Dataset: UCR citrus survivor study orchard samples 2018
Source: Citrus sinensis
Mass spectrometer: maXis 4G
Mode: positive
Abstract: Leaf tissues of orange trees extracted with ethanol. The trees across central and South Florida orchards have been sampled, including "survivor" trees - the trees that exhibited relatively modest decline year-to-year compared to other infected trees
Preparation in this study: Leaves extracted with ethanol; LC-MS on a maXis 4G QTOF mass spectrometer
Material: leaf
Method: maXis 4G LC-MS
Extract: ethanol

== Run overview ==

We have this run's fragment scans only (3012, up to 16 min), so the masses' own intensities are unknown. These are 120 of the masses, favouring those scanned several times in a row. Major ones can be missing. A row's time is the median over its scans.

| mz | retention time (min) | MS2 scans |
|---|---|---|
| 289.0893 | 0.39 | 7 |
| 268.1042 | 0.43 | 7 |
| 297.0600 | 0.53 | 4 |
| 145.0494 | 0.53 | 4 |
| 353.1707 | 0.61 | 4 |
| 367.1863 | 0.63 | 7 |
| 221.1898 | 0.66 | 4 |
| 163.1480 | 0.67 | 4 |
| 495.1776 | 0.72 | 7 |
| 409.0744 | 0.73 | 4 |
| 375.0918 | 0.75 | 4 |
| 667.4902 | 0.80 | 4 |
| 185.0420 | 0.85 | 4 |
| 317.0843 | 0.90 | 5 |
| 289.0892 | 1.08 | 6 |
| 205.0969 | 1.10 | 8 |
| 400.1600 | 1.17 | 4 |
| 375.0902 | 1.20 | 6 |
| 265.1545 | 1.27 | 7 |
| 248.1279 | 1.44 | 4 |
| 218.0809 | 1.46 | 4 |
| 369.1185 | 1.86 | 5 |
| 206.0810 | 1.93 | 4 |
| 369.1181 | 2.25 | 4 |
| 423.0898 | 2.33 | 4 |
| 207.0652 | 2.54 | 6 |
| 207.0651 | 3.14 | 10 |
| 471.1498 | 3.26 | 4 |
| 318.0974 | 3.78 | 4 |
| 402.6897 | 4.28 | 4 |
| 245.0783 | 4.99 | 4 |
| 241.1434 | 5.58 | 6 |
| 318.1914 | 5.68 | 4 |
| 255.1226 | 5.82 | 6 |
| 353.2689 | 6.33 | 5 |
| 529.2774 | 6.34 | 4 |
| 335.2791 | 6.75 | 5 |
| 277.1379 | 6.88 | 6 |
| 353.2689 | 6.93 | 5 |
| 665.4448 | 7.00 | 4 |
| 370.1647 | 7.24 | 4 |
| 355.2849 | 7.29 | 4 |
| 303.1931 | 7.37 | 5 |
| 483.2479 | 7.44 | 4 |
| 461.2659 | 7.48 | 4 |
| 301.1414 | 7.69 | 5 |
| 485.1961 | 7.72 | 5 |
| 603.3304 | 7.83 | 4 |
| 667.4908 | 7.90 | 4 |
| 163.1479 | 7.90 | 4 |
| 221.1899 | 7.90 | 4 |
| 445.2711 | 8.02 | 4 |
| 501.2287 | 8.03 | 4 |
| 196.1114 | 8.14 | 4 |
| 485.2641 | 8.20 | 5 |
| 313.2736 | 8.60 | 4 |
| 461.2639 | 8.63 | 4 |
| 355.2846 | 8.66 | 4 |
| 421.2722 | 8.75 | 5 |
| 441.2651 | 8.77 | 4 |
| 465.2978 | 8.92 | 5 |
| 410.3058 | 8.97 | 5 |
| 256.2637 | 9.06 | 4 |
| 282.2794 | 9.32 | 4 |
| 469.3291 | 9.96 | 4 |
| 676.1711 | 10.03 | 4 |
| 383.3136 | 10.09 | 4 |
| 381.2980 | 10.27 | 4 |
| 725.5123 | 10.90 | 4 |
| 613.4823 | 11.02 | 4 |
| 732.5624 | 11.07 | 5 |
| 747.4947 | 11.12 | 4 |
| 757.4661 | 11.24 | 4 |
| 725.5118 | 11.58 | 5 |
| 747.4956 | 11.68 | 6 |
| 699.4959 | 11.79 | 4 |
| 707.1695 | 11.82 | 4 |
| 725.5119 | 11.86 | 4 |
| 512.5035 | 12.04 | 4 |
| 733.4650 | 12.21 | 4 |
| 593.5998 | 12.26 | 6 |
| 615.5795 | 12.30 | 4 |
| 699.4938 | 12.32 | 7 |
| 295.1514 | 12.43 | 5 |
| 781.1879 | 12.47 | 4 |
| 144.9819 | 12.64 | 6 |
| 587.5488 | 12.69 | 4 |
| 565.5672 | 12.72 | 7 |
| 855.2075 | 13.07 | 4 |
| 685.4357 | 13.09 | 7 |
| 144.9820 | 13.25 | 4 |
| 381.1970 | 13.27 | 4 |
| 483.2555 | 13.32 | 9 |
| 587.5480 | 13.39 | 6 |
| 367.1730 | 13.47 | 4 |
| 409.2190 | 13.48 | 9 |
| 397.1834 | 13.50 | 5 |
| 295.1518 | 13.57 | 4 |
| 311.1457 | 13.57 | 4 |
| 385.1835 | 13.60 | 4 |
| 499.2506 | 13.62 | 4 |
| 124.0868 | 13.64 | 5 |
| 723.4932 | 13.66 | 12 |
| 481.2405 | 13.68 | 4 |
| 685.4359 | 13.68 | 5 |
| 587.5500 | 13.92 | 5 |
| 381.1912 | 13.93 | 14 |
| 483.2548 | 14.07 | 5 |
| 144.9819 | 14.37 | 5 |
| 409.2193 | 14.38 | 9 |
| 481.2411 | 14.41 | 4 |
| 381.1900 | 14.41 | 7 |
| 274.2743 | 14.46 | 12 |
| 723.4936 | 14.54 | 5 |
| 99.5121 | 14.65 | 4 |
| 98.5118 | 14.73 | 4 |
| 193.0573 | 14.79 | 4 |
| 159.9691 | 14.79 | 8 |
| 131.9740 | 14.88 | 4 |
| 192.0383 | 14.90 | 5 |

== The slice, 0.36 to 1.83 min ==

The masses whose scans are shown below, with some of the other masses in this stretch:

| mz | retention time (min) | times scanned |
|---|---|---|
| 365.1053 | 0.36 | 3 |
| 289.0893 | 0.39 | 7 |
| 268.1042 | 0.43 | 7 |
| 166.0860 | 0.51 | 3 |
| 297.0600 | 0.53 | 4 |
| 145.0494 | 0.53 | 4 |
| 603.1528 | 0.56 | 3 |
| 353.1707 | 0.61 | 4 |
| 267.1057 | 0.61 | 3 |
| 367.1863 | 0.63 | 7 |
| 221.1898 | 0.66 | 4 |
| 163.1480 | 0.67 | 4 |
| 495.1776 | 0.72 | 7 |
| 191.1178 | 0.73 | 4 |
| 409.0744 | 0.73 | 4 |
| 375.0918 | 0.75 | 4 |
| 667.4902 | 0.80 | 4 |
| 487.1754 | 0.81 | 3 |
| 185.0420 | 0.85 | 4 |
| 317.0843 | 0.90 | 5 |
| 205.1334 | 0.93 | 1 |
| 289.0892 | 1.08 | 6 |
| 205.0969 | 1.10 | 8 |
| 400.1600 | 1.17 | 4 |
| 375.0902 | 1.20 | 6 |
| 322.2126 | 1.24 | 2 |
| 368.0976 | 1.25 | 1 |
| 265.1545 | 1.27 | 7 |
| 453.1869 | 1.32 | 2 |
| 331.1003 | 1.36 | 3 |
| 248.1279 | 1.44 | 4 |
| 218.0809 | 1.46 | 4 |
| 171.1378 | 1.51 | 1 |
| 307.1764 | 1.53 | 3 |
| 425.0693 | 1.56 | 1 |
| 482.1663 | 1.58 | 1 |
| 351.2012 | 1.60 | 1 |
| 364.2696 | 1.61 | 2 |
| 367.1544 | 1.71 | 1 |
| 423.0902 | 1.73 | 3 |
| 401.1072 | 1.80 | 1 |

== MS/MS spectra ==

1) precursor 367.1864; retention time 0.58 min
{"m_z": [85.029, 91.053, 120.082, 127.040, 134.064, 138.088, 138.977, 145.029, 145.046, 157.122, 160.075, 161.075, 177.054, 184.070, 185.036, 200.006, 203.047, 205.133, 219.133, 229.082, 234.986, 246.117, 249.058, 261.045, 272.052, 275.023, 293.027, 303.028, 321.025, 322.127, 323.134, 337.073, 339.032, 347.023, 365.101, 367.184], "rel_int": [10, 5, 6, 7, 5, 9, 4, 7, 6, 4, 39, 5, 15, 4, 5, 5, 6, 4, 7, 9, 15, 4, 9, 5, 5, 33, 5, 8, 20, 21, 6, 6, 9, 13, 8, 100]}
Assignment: C18H27N2O6+; most likely C18H26N2O6 as [M+H]+. No structure assigned.

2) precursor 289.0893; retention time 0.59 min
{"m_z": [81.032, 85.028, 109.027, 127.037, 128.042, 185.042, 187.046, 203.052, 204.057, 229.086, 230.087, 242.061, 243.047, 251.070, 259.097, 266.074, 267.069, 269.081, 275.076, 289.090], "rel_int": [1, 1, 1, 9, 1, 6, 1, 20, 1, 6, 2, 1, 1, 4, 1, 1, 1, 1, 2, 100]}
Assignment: Tentatively CC(C)(OC1OC(CO)C(O)C(O)C1O)C(=O)O or a related isomer (C10H18O8, [M+Na]+). (p = 0.50).
Fragment ions:
81.032 = C3H6NaO+
127.037 = C4H8NaO3+ (loss of C6H10O5)
185.042 = C6H10NaO5+ (loss of C4H8O3)
203.052 = C6H12NaO6+ (loss of C4H6O2)
289.090 = precursor

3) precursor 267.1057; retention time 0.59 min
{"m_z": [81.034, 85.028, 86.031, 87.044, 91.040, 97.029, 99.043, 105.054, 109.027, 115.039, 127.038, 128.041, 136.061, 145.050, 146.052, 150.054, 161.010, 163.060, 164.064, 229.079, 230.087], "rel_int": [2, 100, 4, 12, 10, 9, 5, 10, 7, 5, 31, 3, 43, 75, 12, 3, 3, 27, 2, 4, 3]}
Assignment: Best ion formula, uncertain: C10H19O8+. (p = 0.57).
Fragment ions:
85.028 = C4H5O2+ (loss of C6H14O6)
87.044 = C4H7O2+ (loss of C6H12O6)
91.040 = C3H7O3+ (loss of C7H12O5)
97.029 = C5H5O2+
105.054 = C4H9O3+ (loss of C6H10O5)
109.027 = C6H5O2+
115.039 = C5H7O3+ (loss of C5H12O5)
145.050 = C6H9O4+ (loss of C4H10O4)
163.060 = C6H11O5+ (loss of C4H8O3)

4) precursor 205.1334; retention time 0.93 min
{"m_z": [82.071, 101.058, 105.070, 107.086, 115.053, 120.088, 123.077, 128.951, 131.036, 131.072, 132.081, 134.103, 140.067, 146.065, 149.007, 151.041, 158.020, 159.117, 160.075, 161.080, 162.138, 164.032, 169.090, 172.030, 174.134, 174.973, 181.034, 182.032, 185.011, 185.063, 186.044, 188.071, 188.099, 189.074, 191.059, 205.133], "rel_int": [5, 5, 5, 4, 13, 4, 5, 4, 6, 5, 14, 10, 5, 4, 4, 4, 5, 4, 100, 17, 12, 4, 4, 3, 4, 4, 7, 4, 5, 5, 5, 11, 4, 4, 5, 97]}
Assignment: C12H17N2O+; most likely C12H16N2O as [M+H]+. No structure assigned. (p = 0.90).
Fragment ions:
105.070 = C8H9+ (loss of C4H8N2O)
132.081 = C9H10N+ (loss of C3H7NO)
160.075 = C10H10NO+ (loss of C2H7N)
205.133 = precursor

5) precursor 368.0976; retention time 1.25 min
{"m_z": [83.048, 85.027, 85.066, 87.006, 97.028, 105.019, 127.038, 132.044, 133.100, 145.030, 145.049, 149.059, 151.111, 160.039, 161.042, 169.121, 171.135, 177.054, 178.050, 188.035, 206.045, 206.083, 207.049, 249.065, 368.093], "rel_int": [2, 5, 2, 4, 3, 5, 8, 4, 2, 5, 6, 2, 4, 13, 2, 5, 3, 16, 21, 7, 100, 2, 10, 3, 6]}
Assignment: C16H18NO9+; most likely C16H17NO9 as [M+H]+. No structure assigned. (p = 0.94).
Chance of each structure for C16H17NO9 [M+H]+:
Xanthurenate-8-O-glucoside, O=C(O)c1cc(O)c2cccc(OC3OC(CO)C(O)C(O)C3O)c2n1: 0.15
something else: 0.85
Fragment ions:
85.027 = C4H5O2+
127.038 = C6H7O3+
132.044 = C8H6NO+
145.049 = C6H9O4+
160.039 = C9H6NO2+
177.054 = C10H9O3+ (loss of C6H9NO6)
178.050 = C9H8NO3+ (loss of C7H10O6)
206.045 = C10H8NO4+ (loss of C6H10O5)
368.093 = precursor

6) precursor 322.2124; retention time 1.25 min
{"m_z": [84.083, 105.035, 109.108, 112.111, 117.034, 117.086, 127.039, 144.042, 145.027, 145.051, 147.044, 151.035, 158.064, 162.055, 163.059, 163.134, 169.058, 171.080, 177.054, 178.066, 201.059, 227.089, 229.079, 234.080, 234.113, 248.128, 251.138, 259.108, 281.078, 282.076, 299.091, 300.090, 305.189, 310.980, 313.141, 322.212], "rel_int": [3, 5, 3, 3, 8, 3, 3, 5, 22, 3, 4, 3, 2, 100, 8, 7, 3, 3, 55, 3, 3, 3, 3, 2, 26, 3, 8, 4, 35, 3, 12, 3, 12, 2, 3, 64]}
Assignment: C17H28N3O3+; most likely C17H27N3O3 as [M+H]+. No structure assigned. (p = 0.94).
Fragment ions:
117.034 = C8H5O+
145.027 = C9H5O2+
147.044 = C9H7O2+ (loss of C8H21N3O)
162.055 = C9H8NO2+ (loss of C8H20N2O)
177.054 = C10H9O3+ (loss of C7H19N3)
234.113 = C13H16NO3+ (loss of C4H12N2)
251.138 = C13H19N2O3+ (loss of C4H9N)
322.212 = precursor

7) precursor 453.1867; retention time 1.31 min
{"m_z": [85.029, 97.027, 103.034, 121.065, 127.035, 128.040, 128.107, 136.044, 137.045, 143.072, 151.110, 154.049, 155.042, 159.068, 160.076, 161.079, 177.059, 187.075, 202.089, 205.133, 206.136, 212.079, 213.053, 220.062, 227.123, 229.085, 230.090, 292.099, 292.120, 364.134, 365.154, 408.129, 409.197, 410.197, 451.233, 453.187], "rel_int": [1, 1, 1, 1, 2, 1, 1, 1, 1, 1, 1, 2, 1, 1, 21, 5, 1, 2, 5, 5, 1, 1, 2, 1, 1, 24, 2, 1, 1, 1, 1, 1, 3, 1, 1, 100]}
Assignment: C21H29N2O9+; most likely C21H28N2O9 as [M+H]+. No structure assigned. (p = 0.91).
Chance of each structure for C21H28N2O9 [M+H]+:
CN(C)CCc1c[nH]c2ccc(OC3OC(COC(=O)CC(=O)O)C(O)C(O)C3O)cc12 (in silico): 0.12
CN(C)CCc1c[nH]c2cccc(OC3OC(COC(=O)CC(=O)O)C(O)C(O)C3O)c12 (in silico): 0.06
something else: 0.82
Fragment ions:
85.029 = C4H5O2+
121.065 = C8H9O+
154.049 = C7H8NO3+
160.076 = C10H10NO+
187.075 = C12H11O2+
205.133 = C12H17N2O+
229.085 = C14H13O3+
365.154 = C14H25N2O9+ (loss of C7H4)
408.129 = C19H22NO9+ (loss of C2H7N)
409.197 = C20H29N2O7+ (loss of CO2)
453.187 = precursor

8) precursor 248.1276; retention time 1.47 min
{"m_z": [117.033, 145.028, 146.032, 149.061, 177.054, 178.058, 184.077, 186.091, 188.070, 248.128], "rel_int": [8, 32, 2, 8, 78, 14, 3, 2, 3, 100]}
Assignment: Composition C14H18NO3+; not identified further. (p = 1.00). Likely class: Cinnamic acids and derivatives.
Fragment ions:
117.033 = C8H5O+ (loss of C6H13NO2)
145.028 = C9H5O2+ (loss of C5H13NO)
177.054 = C10H9O3+ (loss of C4H9N)
248.128 = precursor

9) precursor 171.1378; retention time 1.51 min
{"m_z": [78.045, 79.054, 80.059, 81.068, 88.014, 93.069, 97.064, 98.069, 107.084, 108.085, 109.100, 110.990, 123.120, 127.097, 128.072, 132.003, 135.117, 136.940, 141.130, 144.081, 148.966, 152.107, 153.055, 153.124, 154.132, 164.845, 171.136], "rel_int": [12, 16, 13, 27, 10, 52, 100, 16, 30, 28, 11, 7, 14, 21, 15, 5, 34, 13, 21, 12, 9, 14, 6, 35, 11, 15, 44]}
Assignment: Composition C10H19O2+; not identified further. This ion alone may not settle the call.

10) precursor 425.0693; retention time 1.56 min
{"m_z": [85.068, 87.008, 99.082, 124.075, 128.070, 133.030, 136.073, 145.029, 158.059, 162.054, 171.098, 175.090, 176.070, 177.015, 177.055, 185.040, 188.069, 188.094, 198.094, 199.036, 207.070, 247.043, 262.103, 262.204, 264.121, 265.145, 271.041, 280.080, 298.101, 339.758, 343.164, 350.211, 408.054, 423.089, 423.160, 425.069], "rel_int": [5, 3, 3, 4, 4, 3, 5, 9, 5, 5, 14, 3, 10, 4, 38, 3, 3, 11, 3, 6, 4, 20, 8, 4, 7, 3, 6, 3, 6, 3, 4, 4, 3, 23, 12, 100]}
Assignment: Small ions: 128.070 C6H10NO2+, 87.008 C3H3O3+. No confident formula. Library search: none.

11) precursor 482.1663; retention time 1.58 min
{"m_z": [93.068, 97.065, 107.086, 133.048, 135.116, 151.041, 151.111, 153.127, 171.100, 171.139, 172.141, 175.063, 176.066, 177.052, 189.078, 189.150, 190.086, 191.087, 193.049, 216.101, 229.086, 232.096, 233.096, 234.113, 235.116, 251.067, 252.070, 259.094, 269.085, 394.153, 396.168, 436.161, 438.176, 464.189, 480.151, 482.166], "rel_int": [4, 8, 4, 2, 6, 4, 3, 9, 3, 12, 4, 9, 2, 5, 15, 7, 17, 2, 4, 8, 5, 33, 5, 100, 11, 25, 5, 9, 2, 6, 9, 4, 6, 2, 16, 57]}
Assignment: Small ions: 97.065 C6H9O+. No confident formula. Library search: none.

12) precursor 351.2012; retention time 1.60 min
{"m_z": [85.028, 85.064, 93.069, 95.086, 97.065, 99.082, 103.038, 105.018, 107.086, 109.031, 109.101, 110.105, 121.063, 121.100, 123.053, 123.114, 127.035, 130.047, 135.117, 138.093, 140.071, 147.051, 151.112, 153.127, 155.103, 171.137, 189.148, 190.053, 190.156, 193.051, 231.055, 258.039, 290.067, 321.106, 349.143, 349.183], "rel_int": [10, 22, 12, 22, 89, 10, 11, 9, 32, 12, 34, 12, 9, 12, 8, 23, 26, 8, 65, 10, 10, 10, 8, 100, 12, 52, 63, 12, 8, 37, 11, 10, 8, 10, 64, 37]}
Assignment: Composition C16H31O8+; not identified further. (p = 0.91).
Fragment ions:
85.028 = C4H5O2+
85.064 = C5H9O+
95.086 = C7H11+
97.065 = C6H9O+
103.038 = C4H7O3+
105.018 = C3H5O4+
109.101 = C8H13+
135.117 = C10H15+
151.112 = C10H15O+
153.127 = C10H17O+ (loss of C6H14O7)
171.137 = C10H19O2+ (loss of C6H12O6)
189.148 = C10H21O3+ (loss of C6H10O5)

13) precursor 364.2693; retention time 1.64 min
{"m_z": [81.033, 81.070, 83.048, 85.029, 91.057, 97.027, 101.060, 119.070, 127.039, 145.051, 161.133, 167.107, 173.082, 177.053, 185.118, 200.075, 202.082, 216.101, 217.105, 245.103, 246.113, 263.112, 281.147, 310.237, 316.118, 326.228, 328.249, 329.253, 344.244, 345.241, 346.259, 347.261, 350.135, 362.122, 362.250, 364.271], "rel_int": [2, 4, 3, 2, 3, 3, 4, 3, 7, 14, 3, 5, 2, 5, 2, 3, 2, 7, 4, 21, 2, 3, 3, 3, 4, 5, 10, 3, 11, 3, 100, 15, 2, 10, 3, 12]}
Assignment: C18H38NO6+; most likely C18H37NO6 as [M+H]+. No structure assigned. (p = 0.95).
Chance of each structure for C18H37NO6 [M+H]+:
OCCCC(O)CCCCCCCCC(O)C1NC(CO)C(O)C1O: 0.11
OCCCC(O)C(O)CCCCCCCCC1NC(CO)C(O)C1O: 0.04
OCCCCC(O)CCCCCCCC(O)C1NC(CO)C(O)C1O (in silico): 0.04
something else: 0.81
Fragment ions:
101.060 = C5H9O2+
127.039 = C6H7O3+
167.107 = C10H15O2+
346.259 = C18H36NO5+ (loss of H2O)
364.271 = precursor

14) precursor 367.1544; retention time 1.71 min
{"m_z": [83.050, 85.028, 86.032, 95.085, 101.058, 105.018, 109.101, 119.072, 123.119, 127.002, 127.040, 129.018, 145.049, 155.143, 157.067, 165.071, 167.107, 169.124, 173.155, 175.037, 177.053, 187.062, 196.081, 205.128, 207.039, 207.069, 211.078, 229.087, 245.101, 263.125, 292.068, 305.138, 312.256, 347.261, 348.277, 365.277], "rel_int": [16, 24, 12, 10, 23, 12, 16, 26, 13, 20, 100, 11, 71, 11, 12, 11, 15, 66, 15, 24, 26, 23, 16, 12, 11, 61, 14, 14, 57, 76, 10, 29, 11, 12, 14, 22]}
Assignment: Small ions: 167.107 C10H15O2+, 155.143 C10H19O+, 129.018 C5H5O4+, 127.002 C5H3O4+, 109.101 C8H13+, 105.018 C3H5O4+, 95.085 C7H11+, 85.028 C4H5O2+, 83.050 C5H7O+. No confident formula. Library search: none.

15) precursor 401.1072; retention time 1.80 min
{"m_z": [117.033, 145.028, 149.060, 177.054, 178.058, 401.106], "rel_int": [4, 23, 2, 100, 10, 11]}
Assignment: C17H21O11+; most likely C17H20O11 as [M+H]+. No structure assigned. (p = 0.96).
Fragment ions:
145.028 = C9H5O2+
177.054 = C10H9O3+
401.106 = precursor

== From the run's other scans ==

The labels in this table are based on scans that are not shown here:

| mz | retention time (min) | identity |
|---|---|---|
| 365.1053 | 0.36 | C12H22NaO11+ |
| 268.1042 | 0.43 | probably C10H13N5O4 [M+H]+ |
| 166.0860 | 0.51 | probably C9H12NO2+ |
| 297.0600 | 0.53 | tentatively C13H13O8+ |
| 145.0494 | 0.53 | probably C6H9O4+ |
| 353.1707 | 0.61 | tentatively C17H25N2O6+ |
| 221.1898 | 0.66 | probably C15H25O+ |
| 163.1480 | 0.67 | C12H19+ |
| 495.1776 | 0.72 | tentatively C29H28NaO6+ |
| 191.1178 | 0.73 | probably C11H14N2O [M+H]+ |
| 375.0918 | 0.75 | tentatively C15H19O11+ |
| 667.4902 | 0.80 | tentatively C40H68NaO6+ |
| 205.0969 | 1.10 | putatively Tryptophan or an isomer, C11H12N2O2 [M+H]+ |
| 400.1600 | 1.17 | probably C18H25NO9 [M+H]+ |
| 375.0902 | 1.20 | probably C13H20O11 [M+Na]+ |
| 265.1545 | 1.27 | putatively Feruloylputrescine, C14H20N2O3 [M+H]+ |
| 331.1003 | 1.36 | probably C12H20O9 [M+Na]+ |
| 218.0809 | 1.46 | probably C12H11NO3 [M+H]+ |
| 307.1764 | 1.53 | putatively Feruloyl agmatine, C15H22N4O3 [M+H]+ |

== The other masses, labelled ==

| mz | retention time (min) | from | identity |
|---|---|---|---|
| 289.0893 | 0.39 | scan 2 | tentatively CC(C)(OC1OC(CO)C(O)C(O)C1O)C(=O)O or an isomer, C10H18O8 [M+Na]+ |
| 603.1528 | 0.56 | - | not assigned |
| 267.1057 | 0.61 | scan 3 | tentatively C10H19O8+ |
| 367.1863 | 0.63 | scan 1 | probably C18H26N2O6 [M+H]+ |
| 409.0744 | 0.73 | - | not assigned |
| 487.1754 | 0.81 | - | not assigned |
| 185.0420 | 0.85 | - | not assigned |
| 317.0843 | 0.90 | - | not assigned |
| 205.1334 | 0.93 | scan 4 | probably C12H16N2O [M+H]+ |
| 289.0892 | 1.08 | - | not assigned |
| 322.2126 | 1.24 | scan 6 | probably C17H27N3O3 [M+H]+ |
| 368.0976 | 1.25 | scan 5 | probably C16H17NO9 [M+H]+ |
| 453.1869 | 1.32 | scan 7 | probably C21H28N2O9 [M+H]+ |
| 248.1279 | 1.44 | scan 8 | C14H18NO3+ |
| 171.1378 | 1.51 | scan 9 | probably C10H19O2+ |
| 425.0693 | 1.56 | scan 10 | not assigned |
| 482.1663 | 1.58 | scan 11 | not assigned |
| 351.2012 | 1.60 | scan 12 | C16H31O8+ |
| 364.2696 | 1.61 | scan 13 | probably C18H37NO6 [M+H]+ |
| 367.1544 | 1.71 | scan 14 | not assigned |
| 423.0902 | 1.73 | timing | probably [M+Na]+ of the molecule that gives 401.1072 (C17H20O11) |
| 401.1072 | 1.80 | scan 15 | probably C17H20O11 [M+H]+ |

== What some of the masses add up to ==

- At 1.80 min, 2 masses probably come from one molecule, C17H20O11: 401.1072 [M+H]+ and 423.0902 [M+Na]+.